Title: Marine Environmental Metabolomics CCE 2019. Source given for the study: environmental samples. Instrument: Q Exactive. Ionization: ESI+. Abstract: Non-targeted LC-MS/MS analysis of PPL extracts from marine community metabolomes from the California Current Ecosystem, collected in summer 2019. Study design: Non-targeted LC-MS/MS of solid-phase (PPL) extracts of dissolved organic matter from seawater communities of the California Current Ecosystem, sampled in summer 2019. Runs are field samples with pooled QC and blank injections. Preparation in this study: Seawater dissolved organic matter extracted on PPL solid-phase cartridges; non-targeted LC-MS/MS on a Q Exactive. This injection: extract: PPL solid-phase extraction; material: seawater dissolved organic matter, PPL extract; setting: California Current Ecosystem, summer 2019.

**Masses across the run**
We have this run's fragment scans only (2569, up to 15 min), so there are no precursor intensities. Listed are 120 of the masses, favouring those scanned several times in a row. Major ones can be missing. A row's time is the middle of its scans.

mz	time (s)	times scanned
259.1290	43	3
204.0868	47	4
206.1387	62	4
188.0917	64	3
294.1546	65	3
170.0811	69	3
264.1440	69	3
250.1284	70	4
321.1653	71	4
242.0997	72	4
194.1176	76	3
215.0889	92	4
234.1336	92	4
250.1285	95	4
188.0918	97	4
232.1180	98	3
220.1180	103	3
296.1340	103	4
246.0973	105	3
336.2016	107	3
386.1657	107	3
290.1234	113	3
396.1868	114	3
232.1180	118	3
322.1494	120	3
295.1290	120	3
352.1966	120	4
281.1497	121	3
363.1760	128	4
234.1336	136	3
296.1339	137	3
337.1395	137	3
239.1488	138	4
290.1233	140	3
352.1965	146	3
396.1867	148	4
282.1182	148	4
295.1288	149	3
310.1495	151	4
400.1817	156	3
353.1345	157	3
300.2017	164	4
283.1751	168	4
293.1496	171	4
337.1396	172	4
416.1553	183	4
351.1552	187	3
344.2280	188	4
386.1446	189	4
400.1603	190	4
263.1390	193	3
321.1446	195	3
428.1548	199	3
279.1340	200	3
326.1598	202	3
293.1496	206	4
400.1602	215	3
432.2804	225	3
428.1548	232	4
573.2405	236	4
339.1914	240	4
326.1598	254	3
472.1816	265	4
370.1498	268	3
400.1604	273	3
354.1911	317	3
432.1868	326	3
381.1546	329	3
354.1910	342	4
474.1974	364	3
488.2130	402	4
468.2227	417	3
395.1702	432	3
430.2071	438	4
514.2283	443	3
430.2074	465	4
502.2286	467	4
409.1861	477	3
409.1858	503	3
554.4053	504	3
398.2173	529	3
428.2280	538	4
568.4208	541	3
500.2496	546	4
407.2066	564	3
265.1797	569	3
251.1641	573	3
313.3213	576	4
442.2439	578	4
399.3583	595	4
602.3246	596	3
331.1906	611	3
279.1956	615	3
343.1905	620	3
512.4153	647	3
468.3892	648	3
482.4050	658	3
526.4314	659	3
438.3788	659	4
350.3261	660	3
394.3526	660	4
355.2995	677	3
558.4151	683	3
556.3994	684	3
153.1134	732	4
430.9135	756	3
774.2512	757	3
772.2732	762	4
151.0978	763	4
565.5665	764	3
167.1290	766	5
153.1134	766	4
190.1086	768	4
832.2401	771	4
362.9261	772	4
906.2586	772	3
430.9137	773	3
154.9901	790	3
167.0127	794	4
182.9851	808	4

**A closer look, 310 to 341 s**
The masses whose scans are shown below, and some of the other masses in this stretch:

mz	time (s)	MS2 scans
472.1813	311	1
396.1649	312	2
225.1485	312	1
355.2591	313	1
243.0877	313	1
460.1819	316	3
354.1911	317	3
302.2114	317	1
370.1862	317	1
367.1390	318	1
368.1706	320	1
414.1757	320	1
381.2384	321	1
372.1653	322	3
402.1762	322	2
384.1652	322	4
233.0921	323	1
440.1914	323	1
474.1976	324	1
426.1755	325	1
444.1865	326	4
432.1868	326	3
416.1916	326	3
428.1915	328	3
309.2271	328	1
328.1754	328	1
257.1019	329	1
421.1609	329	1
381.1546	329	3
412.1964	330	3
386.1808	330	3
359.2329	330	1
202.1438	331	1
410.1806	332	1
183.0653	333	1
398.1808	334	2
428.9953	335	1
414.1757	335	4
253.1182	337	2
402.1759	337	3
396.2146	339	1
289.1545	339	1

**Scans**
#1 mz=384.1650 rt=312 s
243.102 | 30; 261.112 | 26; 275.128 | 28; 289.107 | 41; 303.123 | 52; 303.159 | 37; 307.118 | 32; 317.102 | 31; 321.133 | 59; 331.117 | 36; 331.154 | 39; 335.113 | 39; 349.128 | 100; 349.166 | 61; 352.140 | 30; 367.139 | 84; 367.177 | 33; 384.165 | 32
The ion is C18H26NO8+. Confidence 1.00.
Fragment ions: 243.102 = C15H15O3+; 261.112 = C15H17O4+; 275.128 = C16H19O4+; 289.107 = C16H17O5+; 303.123 = C17H19O5+; 307.118 = C16H19O6+ loss of C2H7NO2; 317.102 = C17H17O6+; 321.133 = C17H21O6+ loss of CH5NO2; 331.117 = C18H19O6+ loss of 2 H2O + NH3; 335.113 = C17H19O7+; 349.128 = C18H21O7+ loss of H2O + NH3; 352.140 = C17H22NO7+ loss of CH4O; 367.139 = C18H23O8+ loss of NH3; 384.165 = precursor

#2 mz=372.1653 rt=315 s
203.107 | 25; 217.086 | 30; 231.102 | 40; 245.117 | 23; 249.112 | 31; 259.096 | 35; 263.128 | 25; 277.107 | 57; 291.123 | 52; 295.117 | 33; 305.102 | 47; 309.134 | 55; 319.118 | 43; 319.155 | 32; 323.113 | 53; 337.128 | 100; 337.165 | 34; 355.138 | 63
The ion is C17H26NO8+. Confidence 1.00.
Fragment ions: 203.107 = C13H15O2+; 231.102 = C14H15O3+; 245.117 = C15H17O3+; 249.112 = C14H17O4+; 259.096 = C15H15O4+; 263.128 = C15H19O4+; 277.107 = C15H17O5+; 291.123 = C16H19O5+; 295.117 = C15H19O6+ loss of C2H7NO2; 305.102 = C16H17O6+; 309.134 = C16H21O6+ loss of CH5NO2; 319.118 = C17H19O6+ loss of 2 H2O + NH3; 323.113 = C16H19O7+; 337.128 = C17H21O7+ loss of H2O + NH3

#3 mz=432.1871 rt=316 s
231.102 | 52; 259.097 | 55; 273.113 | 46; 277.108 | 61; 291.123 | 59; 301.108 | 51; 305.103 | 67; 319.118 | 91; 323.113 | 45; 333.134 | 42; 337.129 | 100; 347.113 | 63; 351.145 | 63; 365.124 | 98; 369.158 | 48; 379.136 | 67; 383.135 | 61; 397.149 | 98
Ion C19H30NO10+, likely [M+NH4]+ of C19H26O10; structure open. Confidence 0.93.
Fragment ions: 231.102 = C14H15O3+; 273.113 = C16H17O4+; 291.123 = C16H19O5+; 301.108 = C17H17O5+; 305.103 = C16H17O6+; 319.118 = C17H19O6+; 323.113 = C16H19O7+; 333.134 = C18H21O6+; 337.129 = C17H21O7+; 347.113 = C18H19O7+; 351.145 = C18H23O7+; 365.124 = C18H21O8+; 383.135 = C18H23O9+; 397.149 = C19H25O9+ loss of H2O + NH3

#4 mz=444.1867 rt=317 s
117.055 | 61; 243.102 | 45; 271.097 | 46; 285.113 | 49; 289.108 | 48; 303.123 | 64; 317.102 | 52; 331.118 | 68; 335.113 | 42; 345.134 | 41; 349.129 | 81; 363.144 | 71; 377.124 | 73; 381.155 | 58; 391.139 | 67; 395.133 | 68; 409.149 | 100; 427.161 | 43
Ion C20H30NO10+, likely [M+NH4]+ of C20H26O10; structure open. Confidence 0.96.
Fragment ions: 117.055 = C5H9O3+; 243.102 = C15H15O3+; 285.113 = C17H17O4+; 303.123 = C17H19O5+; 317.102 = C17H17O6+; 331.118 = C18H19O6+; 335.113 = C17H19O7+; 345.134 = C19H21O6+; 349.129 = C18H21O7+; 363.144 = C19H23O7+; 377.124 = C19H21O8+; 381.155 = C19H25O8+ loss of CH5NO2; 391.139 = C20H23O8+ loss of 2 H2O + NH3; 395.133 = C19H23O9+; 409.149 = C20H25O9+ loss of H2O + NH3; 427.161 = C20H27O10+ loss of NH3

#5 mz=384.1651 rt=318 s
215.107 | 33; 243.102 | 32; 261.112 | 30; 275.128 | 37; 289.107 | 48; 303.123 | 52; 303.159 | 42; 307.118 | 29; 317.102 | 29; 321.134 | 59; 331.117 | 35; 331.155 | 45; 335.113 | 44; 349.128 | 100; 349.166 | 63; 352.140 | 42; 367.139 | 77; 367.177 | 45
The ion is C18H26NO8+. Confidence 1.00.
Fragment ions: 215.107 = C14H15O2+; 243.102 = C15H15O3+; 261.112 = C15H17O4+; 275.128 = C16H19O4+; 289.107 = C16H17O5+; 303.123 = C17H19O5+; 307.118 = C16H19O6+ loss of C2H7NO2; 317.102 = C17H17O6+; 321.134 = C17H21O6+ loss of CH5NO2; 331.117 = C18H19O6+ loss of 2 H2O + NH3; 335.113 = C17H19O7+; 349.128 = C18H21O7+ loss of H2O + NH3; 352.140 = C17H22NO7+ loss of CH4O; 367.139 = C18H23O8+ loss of NH3

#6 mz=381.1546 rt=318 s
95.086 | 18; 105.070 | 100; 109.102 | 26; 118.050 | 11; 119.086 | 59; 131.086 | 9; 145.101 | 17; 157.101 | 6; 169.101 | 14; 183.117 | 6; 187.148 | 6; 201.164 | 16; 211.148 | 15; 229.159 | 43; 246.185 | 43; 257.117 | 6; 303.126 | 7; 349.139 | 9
Ion C19H25O8+, likely [M+H]+ of C19H24O8; structure open. Confidence 0.90.
Fragment ions: 95.086 = C7H11+; 105.070 = C8H9+; 109.102 = C8H13+; 119.086 = C9H11+; 131.086 = C10H11+; 145.101 = C11H13+; 157.101 = C12H13+; 169.101 = C13H13+; 183.117 = C14H15+; 187.148 = C14H19+; 201.164 = C15H21+; 211.148 = C16H19+; 229.159 = C16H21O+; 257.117 = C16H17O3+

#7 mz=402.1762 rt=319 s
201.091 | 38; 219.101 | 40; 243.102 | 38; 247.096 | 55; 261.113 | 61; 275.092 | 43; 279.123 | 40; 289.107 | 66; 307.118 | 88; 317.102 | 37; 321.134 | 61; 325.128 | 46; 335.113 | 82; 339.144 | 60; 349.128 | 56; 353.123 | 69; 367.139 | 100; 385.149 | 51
Ion C18H28NO9+, likely [M+NH4]+ of C18H24O9; structure open. Confidence 0.98.
Fragment ions: 201.091 = C13H13O2+; 219.101 = C13H15O3+; 243.102 = C15H15O3+; 261.113 = C15H17O4+; 275.092 = C15H15O5+; 279.123 = C15H19O5+; 289.107 = C16H17O5+; 307.118 = C16H19O6+; 317.102 = C17H17O6+; 321.134 = C17H21O6+; 325.128 = C16H21O7+ loss of C2H7NO2; 335.113 = C17H19O7+; 339.144 = C17H23O7+ loss of CH5NO2; 349.128 = C18H21O7+ loss of 2 H2O + NH3; 353.123 = C17H21O8+; 367.139 = C18H23O8+ loss of H2O + NH3

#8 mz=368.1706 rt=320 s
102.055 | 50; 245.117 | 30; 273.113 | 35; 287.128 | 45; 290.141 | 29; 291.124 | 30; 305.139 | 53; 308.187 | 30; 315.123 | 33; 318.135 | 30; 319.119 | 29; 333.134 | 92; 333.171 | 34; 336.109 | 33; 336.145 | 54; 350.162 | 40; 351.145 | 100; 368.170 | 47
The ion is C18H26NO7+. Confidence 1.00.
Fragment ions: 245.117 = C15H17O3+; 273.113 = C16H17O4+; 287.128 = C17H19O4+; 290.141 = C16H20NO4+ loss of C2H6O3; 291.124 = C16H19O5+ loss of C2H7NO2; 305.139 = C17H21O5+ loss of CH5NO2; 315.123 = C18H19O5+ loss of 2 H2O + NH3; 318.135 = C17H20NO5+; 319.119 = C17H19O6+; 333.134 = C18H21O6+ loss of H2O + NH3; 336.145 = C17H22NO6+ loss of CH4O; 350.162 = C18H24NO6+ loss of H2O; 351.145 = C18H23O7+ loss of NH3; 368.170 = precursor

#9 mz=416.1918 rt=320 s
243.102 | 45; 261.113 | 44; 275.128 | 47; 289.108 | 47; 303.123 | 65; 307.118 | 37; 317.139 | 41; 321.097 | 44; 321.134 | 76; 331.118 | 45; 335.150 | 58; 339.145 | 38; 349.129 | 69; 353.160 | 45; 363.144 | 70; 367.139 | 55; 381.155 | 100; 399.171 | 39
Ion C19H30NO9+, likely [M+NH4]+ of C19H26O9; structure open. Confidence 0.97.
Fragment ions: 275.128 = C16H19O4+; 289.108 = C16H17O5+; 303.123 = C17H19O5+; 307.118 = C16H19O6+; 317.139 = C18H21O5+; 321.097 = C16H17O7+; 321.134 = C17H21O6+; 331.118 = C18H19O6+; 335.150 = C18H23O6+; 339.145 = C17H23O7+ loss of C2H7NO2; 349.129 = C18H21O7+; 353.160 = C18H25O7+ loss of CH5NO2; 363.144 = C19H23O7+ loss of 2 H2O + NH3; 367.139 = C18H23O8+; 381.155 = C19H25O8+ loss of H2O + NH3

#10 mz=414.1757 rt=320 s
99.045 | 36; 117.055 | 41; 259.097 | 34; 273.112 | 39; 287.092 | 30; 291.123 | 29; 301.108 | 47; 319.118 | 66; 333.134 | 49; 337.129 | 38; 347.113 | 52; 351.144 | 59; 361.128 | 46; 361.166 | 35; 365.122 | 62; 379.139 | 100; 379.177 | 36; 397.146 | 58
Ion C19H28NO9+, likely [M+NH4]+ of C19H24O9; structure open. Confidence 0.97.
Fragment ions: 99.045 = C5H7O2+; 117.055 = C5H9O3+; 273.112 = C16H17O4+; 287.092 = C16H15O5+; 291.123 = C16H19O5+; 301.108 = C17H17O5+; 319.118 = C17H19O6+; 333.134 = C18H21O6+; 337.129 = C17H21O7+ loss of C2H7NO2; 347.113 = C18H19O7+; 351.144 = C18H23O7+ loss of CH5NO2; 361.128 = C19H21O7+ loss of 2 H2O + NH3; 379.139 = C19H23O8+ loss of H2O + NH3

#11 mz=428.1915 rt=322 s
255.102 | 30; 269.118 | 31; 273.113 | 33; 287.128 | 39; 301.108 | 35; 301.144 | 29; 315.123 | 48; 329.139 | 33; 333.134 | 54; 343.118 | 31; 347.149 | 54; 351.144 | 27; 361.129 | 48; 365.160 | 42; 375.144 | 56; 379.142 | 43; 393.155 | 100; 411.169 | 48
Ion C20H30NO9+, likely [M+NH4]+ of C20H26O9; structure open. Confidence 0.99.
Fragment ions: 269.118 = C17H17O3+; 287.128 = C17H19O4+; 301.108 = C17H17O5+; 301.144 = C18H21O4+; 315.123 = C18H19O5+; 329.139 = C19H21O5+; 333.134 = C18H21O6+; 343.118 = C19H19O6+; 347.149 = C19H23O6+; 351.144 = C18H23O7+ loss of C2H7NO2; 361.129 = C19H21O7+; 365.160 = C19H25O7+ loss of CH5NO2; 375.144 = C20H23O7+ loss of 2 H2O + NH3; 393.155 = C20H25O8+ loss of H2O + NH3

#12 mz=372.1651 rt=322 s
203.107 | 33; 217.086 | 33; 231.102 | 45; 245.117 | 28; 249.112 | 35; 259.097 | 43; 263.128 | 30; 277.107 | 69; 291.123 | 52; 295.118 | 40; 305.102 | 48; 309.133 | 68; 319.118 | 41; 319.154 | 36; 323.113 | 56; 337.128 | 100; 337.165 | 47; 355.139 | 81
Ion C17H26NO8+, likely [M+NH4]+ of C17H22O8; structure open. Confidence 0.98.
Fragment ions: 203.107 = C13H15O2+; 231.102 = C14H15O3+; 245.117 = C15H17O3+; 249.112 = C14H17O4+; 259.097 = C15H15O4+; 263.128 = C15H19O4+; 277.107 = C15H17O5+; 291.123 = C16H19O5+; 295.118 = C15H19O6+ loss of C2H7NO2; 305.102 = C16H17O6+; 309.133 = C16H21O6+ loss of CH5NO2; 319.118 = C17H19O6+ loss of 2 H2O + NH3; 323.113 = C16H19O7+; 337.128 = C17H21O7+ loss of H2O + NH3; 355.139 = C17H23O8+ loss of NH3

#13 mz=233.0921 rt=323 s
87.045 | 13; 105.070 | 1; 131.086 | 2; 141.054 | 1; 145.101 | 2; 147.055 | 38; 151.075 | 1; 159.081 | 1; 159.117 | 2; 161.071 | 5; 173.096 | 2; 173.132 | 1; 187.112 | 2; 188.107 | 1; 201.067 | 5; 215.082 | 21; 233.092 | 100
Ion C12H13N2O3+, likely [M+H]+ of C12H12N2O3; structure open. Confidence 0.96.
Fragment ions: 87.045 = C4H7O2+; 131.086 = C10H11+; 145.101 = C11H13+ loss of CN2O3; 147.055 = C8H7N2O+ loss of C4H6O2; 161.071 = C9H9N2O+ loss of C3H4O2; 201.067 = C11H9N2O2+ loss of CH4O; 215.082 = C12H11N2O2+ loss of H2O; 233.092 = precursor

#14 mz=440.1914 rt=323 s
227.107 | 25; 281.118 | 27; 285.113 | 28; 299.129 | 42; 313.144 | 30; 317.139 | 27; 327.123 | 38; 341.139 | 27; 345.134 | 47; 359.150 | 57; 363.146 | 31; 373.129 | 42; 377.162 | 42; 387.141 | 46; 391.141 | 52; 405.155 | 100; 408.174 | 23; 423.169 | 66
The ion is C21H30NO9+. Confidence 0.99.
Fragment ions: 227.107 = C15H15O2+; 281.118 = C18H17O3+; 299.129 = C18H19O4+; 313.144 = C19H21O4+; 317.139 = C18H21O5+; 327.123 = C19H19O5+; 341.139 = C20H21O5+; 345.134 = C19H21O6+; 359.150 = C20H23O6+; 363.146 = C19H23O7+ loss of C2H7NO2; 373.129 = C20H21O7+; 377.162 = C20H25O7+ loss of CH5NO2; 391.141 = C20H23O8+; 405.155 = C21H25O8+ loss of H2O + NH3

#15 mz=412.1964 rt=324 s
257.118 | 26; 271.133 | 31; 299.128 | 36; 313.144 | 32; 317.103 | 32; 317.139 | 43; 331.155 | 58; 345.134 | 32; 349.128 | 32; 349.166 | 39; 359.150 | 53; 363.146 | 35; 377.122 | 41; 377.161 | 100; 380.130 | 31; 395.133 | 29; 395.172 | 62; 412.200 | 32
Ion C20H30NO8+, likely [M+NH4]+ of C20H26O8; structure open. Confidence 0.98.
Fragment ions: 271.133 = C17H19O3+; 299.128 = C18H19O4+; 313.144 = C19H21O4+; 317.103 = C17H17O6+; 317.139 = C18H21O5+; 331.155 = C19H23O5+; 345.134 = C19H21O6+; 349.128 = C18H21O7+; 349.166 = C19H25O6+ loss of CH5NO2; 359.150 = C20H23O6+ loss of 2 H2O + NH3; 363.146 = C19H23O7+; 377.161 = C20H25O7+ loss of H2O + NH3; 395.172 = C20H27O8+ loss of NH3; 412.200 = precursor

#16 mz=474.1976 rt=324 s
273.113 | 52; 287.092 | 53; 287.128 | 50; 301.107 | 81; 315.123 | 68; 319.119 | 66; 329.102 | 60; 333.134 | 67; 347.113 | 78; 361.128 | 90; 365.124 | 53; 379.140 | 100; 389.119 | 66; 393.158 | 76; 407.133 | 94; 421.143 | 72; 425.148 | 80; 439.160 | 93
Ion C21H32NO11+, likely [M+NH4]+ of C21H28O11; structure open. Confidence 0.91.
Fragment ions: 315.123 = C18H19O5+; 329.102 = C18H17O6+; 333.134 = C18H21O6+; 347.113 = C18H19O7+; 361.128 = C19H21O7+; 365.124 = C18H21O8+; 379.140 = C19H23O8+; 439.160 = C21H27O10+ loss of H2O + NH3

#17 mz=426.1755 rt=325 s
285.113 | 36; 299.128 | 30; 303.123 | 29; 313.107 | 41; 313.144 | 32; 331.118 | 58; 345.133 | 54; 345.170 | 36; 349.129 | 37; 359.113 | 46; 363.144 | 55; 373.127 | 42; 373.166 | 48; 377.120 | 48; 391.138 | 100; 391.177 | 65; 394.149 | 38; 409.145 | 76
The ion is C20H28NO9+. Confidence 1.00.
Fragment ions: 285.113 = C17H17O4+; 299.128 = C18H19O4+; 303.123 = C17H19O5+; 313.107 = C18H17O5+; 313.144 = C19H21O4+; 331.118 = C18H19O6+; 345.133 = C19H21O6+; 349.129 = C18H21O7+ loss of C2H7NO2; 359.113 = C19H19O7+; 363.144 = C19H23O7+ loss of CH5NO2; 391.138 = C20H23O8+ loss of H2O + NH3; 394.149 = C19H24NO8+ loss of CH4O

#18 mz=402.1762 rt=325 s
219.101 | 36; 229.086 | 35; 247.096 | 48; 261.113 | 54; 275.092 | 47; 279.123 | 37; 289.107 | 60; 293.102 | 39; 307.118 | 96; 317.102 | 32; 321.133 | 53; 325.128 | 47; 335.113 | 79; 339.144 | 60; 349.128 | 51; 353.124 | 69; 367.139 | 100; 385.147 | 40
Ion C18H28NO9+, likely [M+NH4]+ of C18H24O9; structure open. Confidence 0.97.
Fragment ions: 219.101 = C13H15O3+; 261.113 = C15H17O4+; 275.092 = C15H15O5+; 279.123 = C15H19O5+; 289.107 = C16H17O5+; 293.102 = C15H17O6+; 307.118 = C16H19O6+; 317.102 = C17H17O6+; 321.133 = C17H21O6+; 325.128 = C16H21O7+ loss of C2H7NO2; 335.113 = C17H19O7+; 339.144 = C17H23O7+ loss of CH5NO2; 353.124 = C17H21O8+; 367.139 = C18H23O8+ loss of H2O + NH3

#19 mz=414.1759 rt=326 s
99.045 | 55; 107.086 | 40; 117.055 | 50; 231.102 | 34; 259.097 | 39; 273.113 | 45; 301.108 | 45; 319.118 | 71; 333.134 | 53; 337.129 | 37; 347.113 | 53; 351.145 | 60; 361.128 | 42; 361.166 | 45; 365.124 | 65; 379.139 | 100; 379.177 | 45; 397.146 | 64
Ion C19H28NO9+, likely [M+NH4]+ of C19H24O9; structure open. Confidence 0.96.
Fragment ions: 99.045 = C5H7O2+; 107.086 = C8H11+; 117.055 = C5H9O3+; 231.102 = C14H15O3+; 273.113 = C16H17O4+; 301.108 = C17H17O5+; 319.118 = C17H19O6+; 333.134 = C18H21O6+; 337.129 = C17H21O7+ loss of C2H7NO2; 347.113 = C18H19O7+; 351.145 = C18H23O7+ loss of CH5NO2; 361.128 = C19H21O7+ loss of 2 H2O + NH3; 365.124 = C18H21O8+; 379.139 = C19H23O8+ loss of H2O + NH3

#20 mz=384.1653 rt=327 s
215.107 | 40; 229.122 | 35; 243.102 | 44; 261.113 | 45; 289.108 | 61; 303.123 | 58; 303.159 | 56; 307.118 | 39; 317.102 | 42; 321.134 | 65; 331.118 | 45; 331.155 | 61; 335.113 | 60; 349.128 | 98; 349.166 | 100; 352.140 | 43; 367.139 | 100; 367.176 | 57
The ion is C18H26NO8+. Confidence 1.00.
Fragment ions: 215.107 = C14H15O2+; 229.122 = C15H17O2+; 243.102 = C15H15O3+; 261.113 = C15H17O4+; 289.108 = C16H17O5+; 303.123 = C17H19O5+; 307.118 = C16H19O6+ loss of C2H7NO2; 317.102 = C17H17O6+; 321.134 = C17H21O6+ loss of CH5NO2; 331.118 = C18H19O6+ loss of 2 H2O + NH3; 335.113 = C17H19O7+; 349.128 = C18H21O7+ loss of H2O + NH3; 352.140 = C17H22NO7+ loss of CH4O; 367.139 = C18H23O8+ loss of NH3

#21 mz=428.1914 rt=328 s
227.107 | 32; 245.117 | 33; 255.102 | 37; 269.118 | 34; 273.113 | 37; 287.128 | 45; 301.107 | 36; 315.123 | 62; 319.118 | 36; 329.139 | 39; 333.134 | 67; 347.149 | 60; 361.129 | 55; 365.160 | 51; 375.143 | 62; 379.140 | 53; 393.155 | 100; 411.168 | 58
Ion C20H30NO9+, likely [M+NH4]+ of C20H26O9; structure open. Confidence 0.99.
Fragment ions: 227.107 = C15H15O2+; 245.117 = C15H17O3+; 269.118 = C17H17O3+; 287.128 = C17H19O4+; 301.107 = C17H17O5+; 315.123 = C18H19O5+; 319.118 = C17H19O6+; 329.139 = C19H21O5+; 333.134 = C18H21O6+; 347.149 = C19H23O6+; 361.129 = C19H21O7+; 365.160 = C19H25O7+ loss of CH5NO2; 375.143 = C20H23O7+ loss of 2 H2O + NH3; 379.140 = C19H23O8+; 393.155 = C20H25O8+ loss of H2O + NH3; 411.168 = C20H27O9+ loss of NH3

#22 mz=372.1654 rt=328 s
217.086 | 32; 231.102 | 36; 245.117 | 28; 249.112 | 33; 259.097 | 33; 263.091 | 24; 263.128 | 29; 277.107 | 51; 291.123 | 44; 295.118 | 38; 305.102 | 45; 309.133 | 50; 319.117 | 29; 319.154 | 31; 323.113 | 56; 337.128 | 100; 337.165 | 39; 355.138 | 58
Ion C17H26NO8+, likely [M+NH4]+ of C17H22O8; structure open. Confidence 0.99.
Fragment ions: 231.102 = C14H15O3+; 245.117 = C15H17O3+; 249.112 = C14H17O4+; 259.097 = C15H15O4+; 263.091 = C14H15O5+; 263.128 = C15H19O4+; 277.107 = C15H17O5+; 291.123 = C16H19O5+; 295.118 = C15H19O6+ loss of C2H7NO2; 305.102 = C16H17O6+; 309.133 = C16H21O6+ loss of CH5NO2; 323.113 = C16H19O7+; 337.128 = C17H21O7+ loss of H2O + NH3; 355.138 = C17H23O8+ loss of NH3

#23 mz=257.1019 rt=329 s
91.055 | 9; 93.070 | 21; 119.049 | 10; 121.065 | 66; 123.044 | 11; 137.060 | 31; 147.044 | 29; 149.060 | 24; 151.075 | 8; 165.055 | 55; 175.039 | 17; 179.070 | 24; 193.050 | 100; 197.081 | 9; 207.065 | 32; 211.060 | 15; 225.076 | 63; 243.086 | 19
Ion C12H17O6+, likely [M+H]+ of C12H16O6; structure open. Confidence 0.99.
Fragment ions: 91.055 = C7H7+; 93.070 = C7H9+; 119.049 = C8H7O+; 121.065 = C8H9O+; 123.044 = C7H7O2+; 137.060 = C8H9O2+; 147.044 = C9H7O2+; 149.060 = C9H9O2+; 151.075 = C9H11O2+; 165.055 = C9H9O3+ loss of C3H8O3; 175.039 = C10H7O3+; 179.070 = C10H11O3+ loss of C2H6O3; 193.050 = C10H9O4+; 197.081 = C10H13O4+ loss of C2H4O2; 207.065 = C11H11O4+; 211.060 = C10H11O5+ loss of C2H6O; 225.076 = C11H13O5+ loss of CH4O; 243.086 = C11H15O6+ loss of CH2

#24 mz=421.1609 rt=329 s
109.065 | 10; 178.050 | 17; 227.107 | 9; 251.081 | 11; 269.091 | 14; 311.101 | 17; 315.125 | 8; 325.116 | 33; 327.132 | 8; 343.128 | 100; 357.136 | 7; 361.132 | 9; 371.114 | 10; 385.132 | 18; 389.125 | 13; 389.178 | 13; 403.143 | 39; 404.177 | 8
Low-mass fragments fit 109.065 C7H9O+.

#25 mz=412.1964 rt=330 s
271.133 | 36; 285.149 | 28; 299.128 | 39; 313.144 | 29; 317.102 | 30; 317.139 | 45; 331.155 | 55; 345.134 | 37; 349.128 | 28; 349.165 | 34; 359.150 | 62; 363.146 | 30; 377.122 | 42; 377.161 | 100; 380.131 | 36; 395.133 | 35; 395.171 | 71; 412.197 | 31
The ion is C20H30NO8+. Confidence 1.00.
Fragment ions: 271.133 = C17H19O3+; 285.149 = C18H21O3+; 299.128 = C18H19O4+; 313.144 = C19H21O4+; 317.102 = C17H17O6+; 317.139 = C18H21O5+; 331.155 = C19H23O5+; 345.134 = C19H21O6+; 349.128 = C18H21O7+; 349.165 = C19H25O6+ loss of CH5NO2; 359.150 = C20H23O6+ loss of 2 H2O + NH3; 363.146 = C19H23O7+; 377.161 = C20H25O7+ loss of H2O + NH3; 395.171 = C20H27O8+ loss of NH3; 412.197 = precursor

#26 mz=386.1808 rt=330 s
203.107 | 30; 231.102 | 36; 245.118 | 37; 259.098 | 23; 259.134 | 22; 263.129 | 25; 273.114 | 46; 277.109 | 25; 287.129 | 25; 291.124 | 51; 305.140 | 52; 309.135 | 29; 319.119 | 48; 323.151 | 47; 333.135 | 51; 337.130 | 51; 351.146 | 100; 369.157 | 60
Ion C18H28NO8+, likely [M+NH4]+ of C18H24O8; structure open. Confidence 0.99.
Fragment ions: 203.107 = C13H15O2+; 245.118 = C15H17O3+; 259.098 = C15H15O4+; 259.134 = C16H19O3+; 263.129 = C15H19O4+; 273.114 = C16H17O4+; 277.109 = C15H17O5+; 287.129 = C17H19O4+; 291.124 = C16H19O5+; 305.140 = C17H21O5+; 309.135 = C16H21O6+ loss of C2H7NO2; 319.119 = C17H19O6+; 323.151 = C17H23O6+ loss of CH5NO2; 333.135 = C18H21O6+ loss of 2 H2O + NH3; 337.130 = C17H21O7+; 351.146 = C18H23O7+ loss of H2O + NH3; 369.157 = C18H25O8+ loss of NH3

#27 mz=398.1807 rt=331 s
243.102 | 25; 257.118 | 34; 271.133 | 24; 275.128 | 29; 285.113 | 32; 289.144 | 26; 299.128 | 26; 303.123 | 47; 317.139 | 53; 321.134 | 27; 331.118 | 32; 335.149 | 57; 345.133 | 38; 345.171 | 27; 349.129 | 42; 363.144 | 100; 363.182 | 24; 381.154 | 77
The ion is C19H28NO8+. Confidence 1.00.
Fragment ions: 257.118 = C16H17O3+; 271.133 = C17H19O3+; 275.128 = C16H19O4+; 285.113 = C17H17O4+; 289.144 = C17H21O4+; 299.128 = C18H19O4+; 303.123 = C17H19O5+; 317.139 = C18H21O5+; 321.134 = C17H21O6+ loss of C2H7NO2; 331.118 = C18H19O6+; 335.149 = C18H23O6+ loss of CH5NO2; 345.133 = C19H21O6+ loss of 2 H2O + NH3; 349.129 = C18H21O7+; 363.144 = C19H23O7+ loss of H2O + NH3; 381.154 = C19H25O8+ loss of NH3

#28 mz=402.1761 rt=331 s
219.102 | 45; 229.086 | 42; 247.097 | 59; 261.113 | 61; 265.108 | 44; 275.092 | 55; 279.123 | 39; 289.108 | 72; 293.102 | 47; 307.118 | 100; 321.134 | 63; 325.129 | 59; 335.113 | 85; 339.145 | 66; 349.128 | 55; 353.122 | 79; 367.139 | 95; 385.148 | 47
Ion C18H28NO9+, likely [M+NH4]+ of C18H24O9; structure open. Confidence 0.97.
Fragment ions: 219.102 = C13H15O3+; 261.113 = C15H17O4+; 265.108 = C14H17O5+; 275.092 = C15H15O5+; 279.123 = C15H19O5+; 289.108 = C16H17O5+; 293.102 = C15H17O6+; 307.118 = C16H19O6+; 321.134 = C17H21O6+; 325.129 = C16H21O7+ loss of C2H7NO2; 335.113 = C17H19O7+; 339.145 = C17H23O7+ loss of CH5NO2; 349.128 = C18H21O7+ loss of 2 H2O + NH3; 367.139 = C18H23O8+ loss of H2O + NH3

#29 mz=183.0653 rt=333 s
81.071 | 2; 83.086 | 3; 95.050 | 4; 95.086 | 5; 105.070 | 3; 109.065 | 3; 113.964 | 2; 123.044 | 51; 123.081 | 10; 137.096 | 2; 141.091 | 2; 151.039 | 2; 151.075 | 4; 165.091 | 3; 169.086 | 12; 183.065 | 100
The ion is C9H11O4+. Confidence 1.00.
Fragment ions: 83.086 = C6H11+ loss of C3O4; 95.050 = C6H7O+ loss of C3H4O3; 95.086 = C7H11+ loss of C2O4; 105.070 = C8H9+ loss of CH2O4; 109.065 = C7H9O+ loss of C2H2O3; 123.044 = C7H7O2+ loss of C2H4O2; 183.065 = precursor

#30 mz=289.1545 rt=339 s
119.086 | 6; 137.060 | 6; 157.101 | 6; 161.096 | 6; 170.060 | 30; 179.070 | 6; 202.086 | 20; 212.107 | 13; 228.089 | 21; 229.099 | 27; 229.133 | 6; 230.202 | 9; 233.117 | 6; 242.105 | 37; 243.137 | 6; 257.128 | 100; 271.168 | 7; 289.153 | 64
Losses from the precursor: CH4O to 257.128. Tentative formulas, best first: C16H21N2O3+, score 0.58. Top candidate: [M+H]+ of C16H20N2O3. Assuming C16H21N2O3+: peaks explained: 257.128 C15H17N2O2+, 233.117 C14H17O3+, 229.133 C14H17N2O+, 212.107 C14H14NO+, 202.086 C12H12NO2+, 179.070 C10H11O3+, 170.060 C11H8NO+, 161.096 C11H13O+, 157.101 C12H13+, 137.060 C8H9O2+, 119.086 C9H11+.

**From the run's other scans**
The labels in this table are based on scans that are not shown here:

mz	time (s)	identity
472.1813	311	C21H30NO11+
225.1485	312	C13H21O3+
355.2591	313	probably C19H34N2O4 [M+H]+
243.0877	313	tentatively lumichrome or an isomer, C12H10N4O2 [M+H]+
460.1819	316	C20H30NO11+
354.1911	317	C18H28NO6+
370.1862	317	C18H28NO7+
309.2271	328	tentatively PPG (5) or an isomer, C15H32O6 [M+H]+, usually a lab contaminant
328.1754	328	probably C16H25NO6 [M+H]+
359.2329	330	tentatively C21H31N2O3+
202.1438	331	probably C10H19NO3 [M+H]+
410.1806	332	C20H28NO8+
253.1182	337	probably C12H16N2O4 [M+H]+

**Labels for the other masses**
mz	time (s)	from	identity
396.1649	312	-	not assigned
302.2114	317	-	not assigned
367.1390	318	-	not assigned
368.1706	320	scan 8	C18H26NO7+
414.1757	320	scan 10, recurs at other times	probably C19H24O9 [M+NH4]+ (perhaps background, or a peak's tail)
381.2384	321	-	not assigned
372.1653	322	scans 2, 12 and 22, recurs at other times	probably C17H22O8 [M+NH4]+ (perhaps background, or a peak's tail)
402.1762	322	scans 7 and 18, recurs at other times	probably C18H24O9 [M+NH4]+ (perhaps background, or a peak's tail)
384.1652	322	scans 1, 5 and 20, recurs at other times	C18H26NO8+ (perhaps background, or a peak's tail)
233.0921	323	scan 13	probably C12H12N2O3 [M+H]+
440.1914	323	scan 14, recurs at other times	C21H30NO9+ (perhaps background, or a peak's tail)
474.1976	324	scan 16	probably C21H28O11 [M+NH4]+
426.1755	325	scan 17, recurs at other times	C20H28NO9+ (perhaps background, or a peak's tail)
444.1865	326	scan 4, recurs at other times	probably C20H26O10 [M+NH4]+ (perhaps background, or a peak's tail)
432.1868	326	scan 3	probably C19H26O10 [M+NH4]+
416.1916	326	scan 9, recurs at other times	probably C19H26O9 [M+NH4]+ (perhaps background, or a peak's tail)
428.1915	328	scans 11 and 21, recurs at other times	probably C20H26O9 [M+NH4]+ (perhaps background, or a peak's tail)
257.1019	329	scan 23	probably C12H16O6 [M+H]+
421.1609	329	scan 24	not assigned
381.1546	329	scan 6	probably C19H24O8 [M+H]+
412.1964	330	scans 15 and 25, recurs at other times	probably C20H26O8 [M+NH4]+ (perhaps background, or a peak's tail)
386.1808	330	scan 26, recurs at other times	probably C18H24O8 [M+NH4]+ (perhaps background, or a peak's tail)
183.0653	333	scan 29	C9H11O4+
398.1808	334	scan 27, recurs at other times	C19H28NO8+ (perhaps background, or a peak's tail)
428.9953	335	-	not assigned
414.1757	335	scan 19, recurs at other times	probably C19H24O9 [M+NH4]+ (perhaps background, or a peak's tail)
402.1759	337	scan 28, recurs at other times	probably C18H24O9 [M+NH4]+ (perhaps background, or a peak's tail)
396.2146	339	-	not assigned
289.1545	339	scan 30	not assigned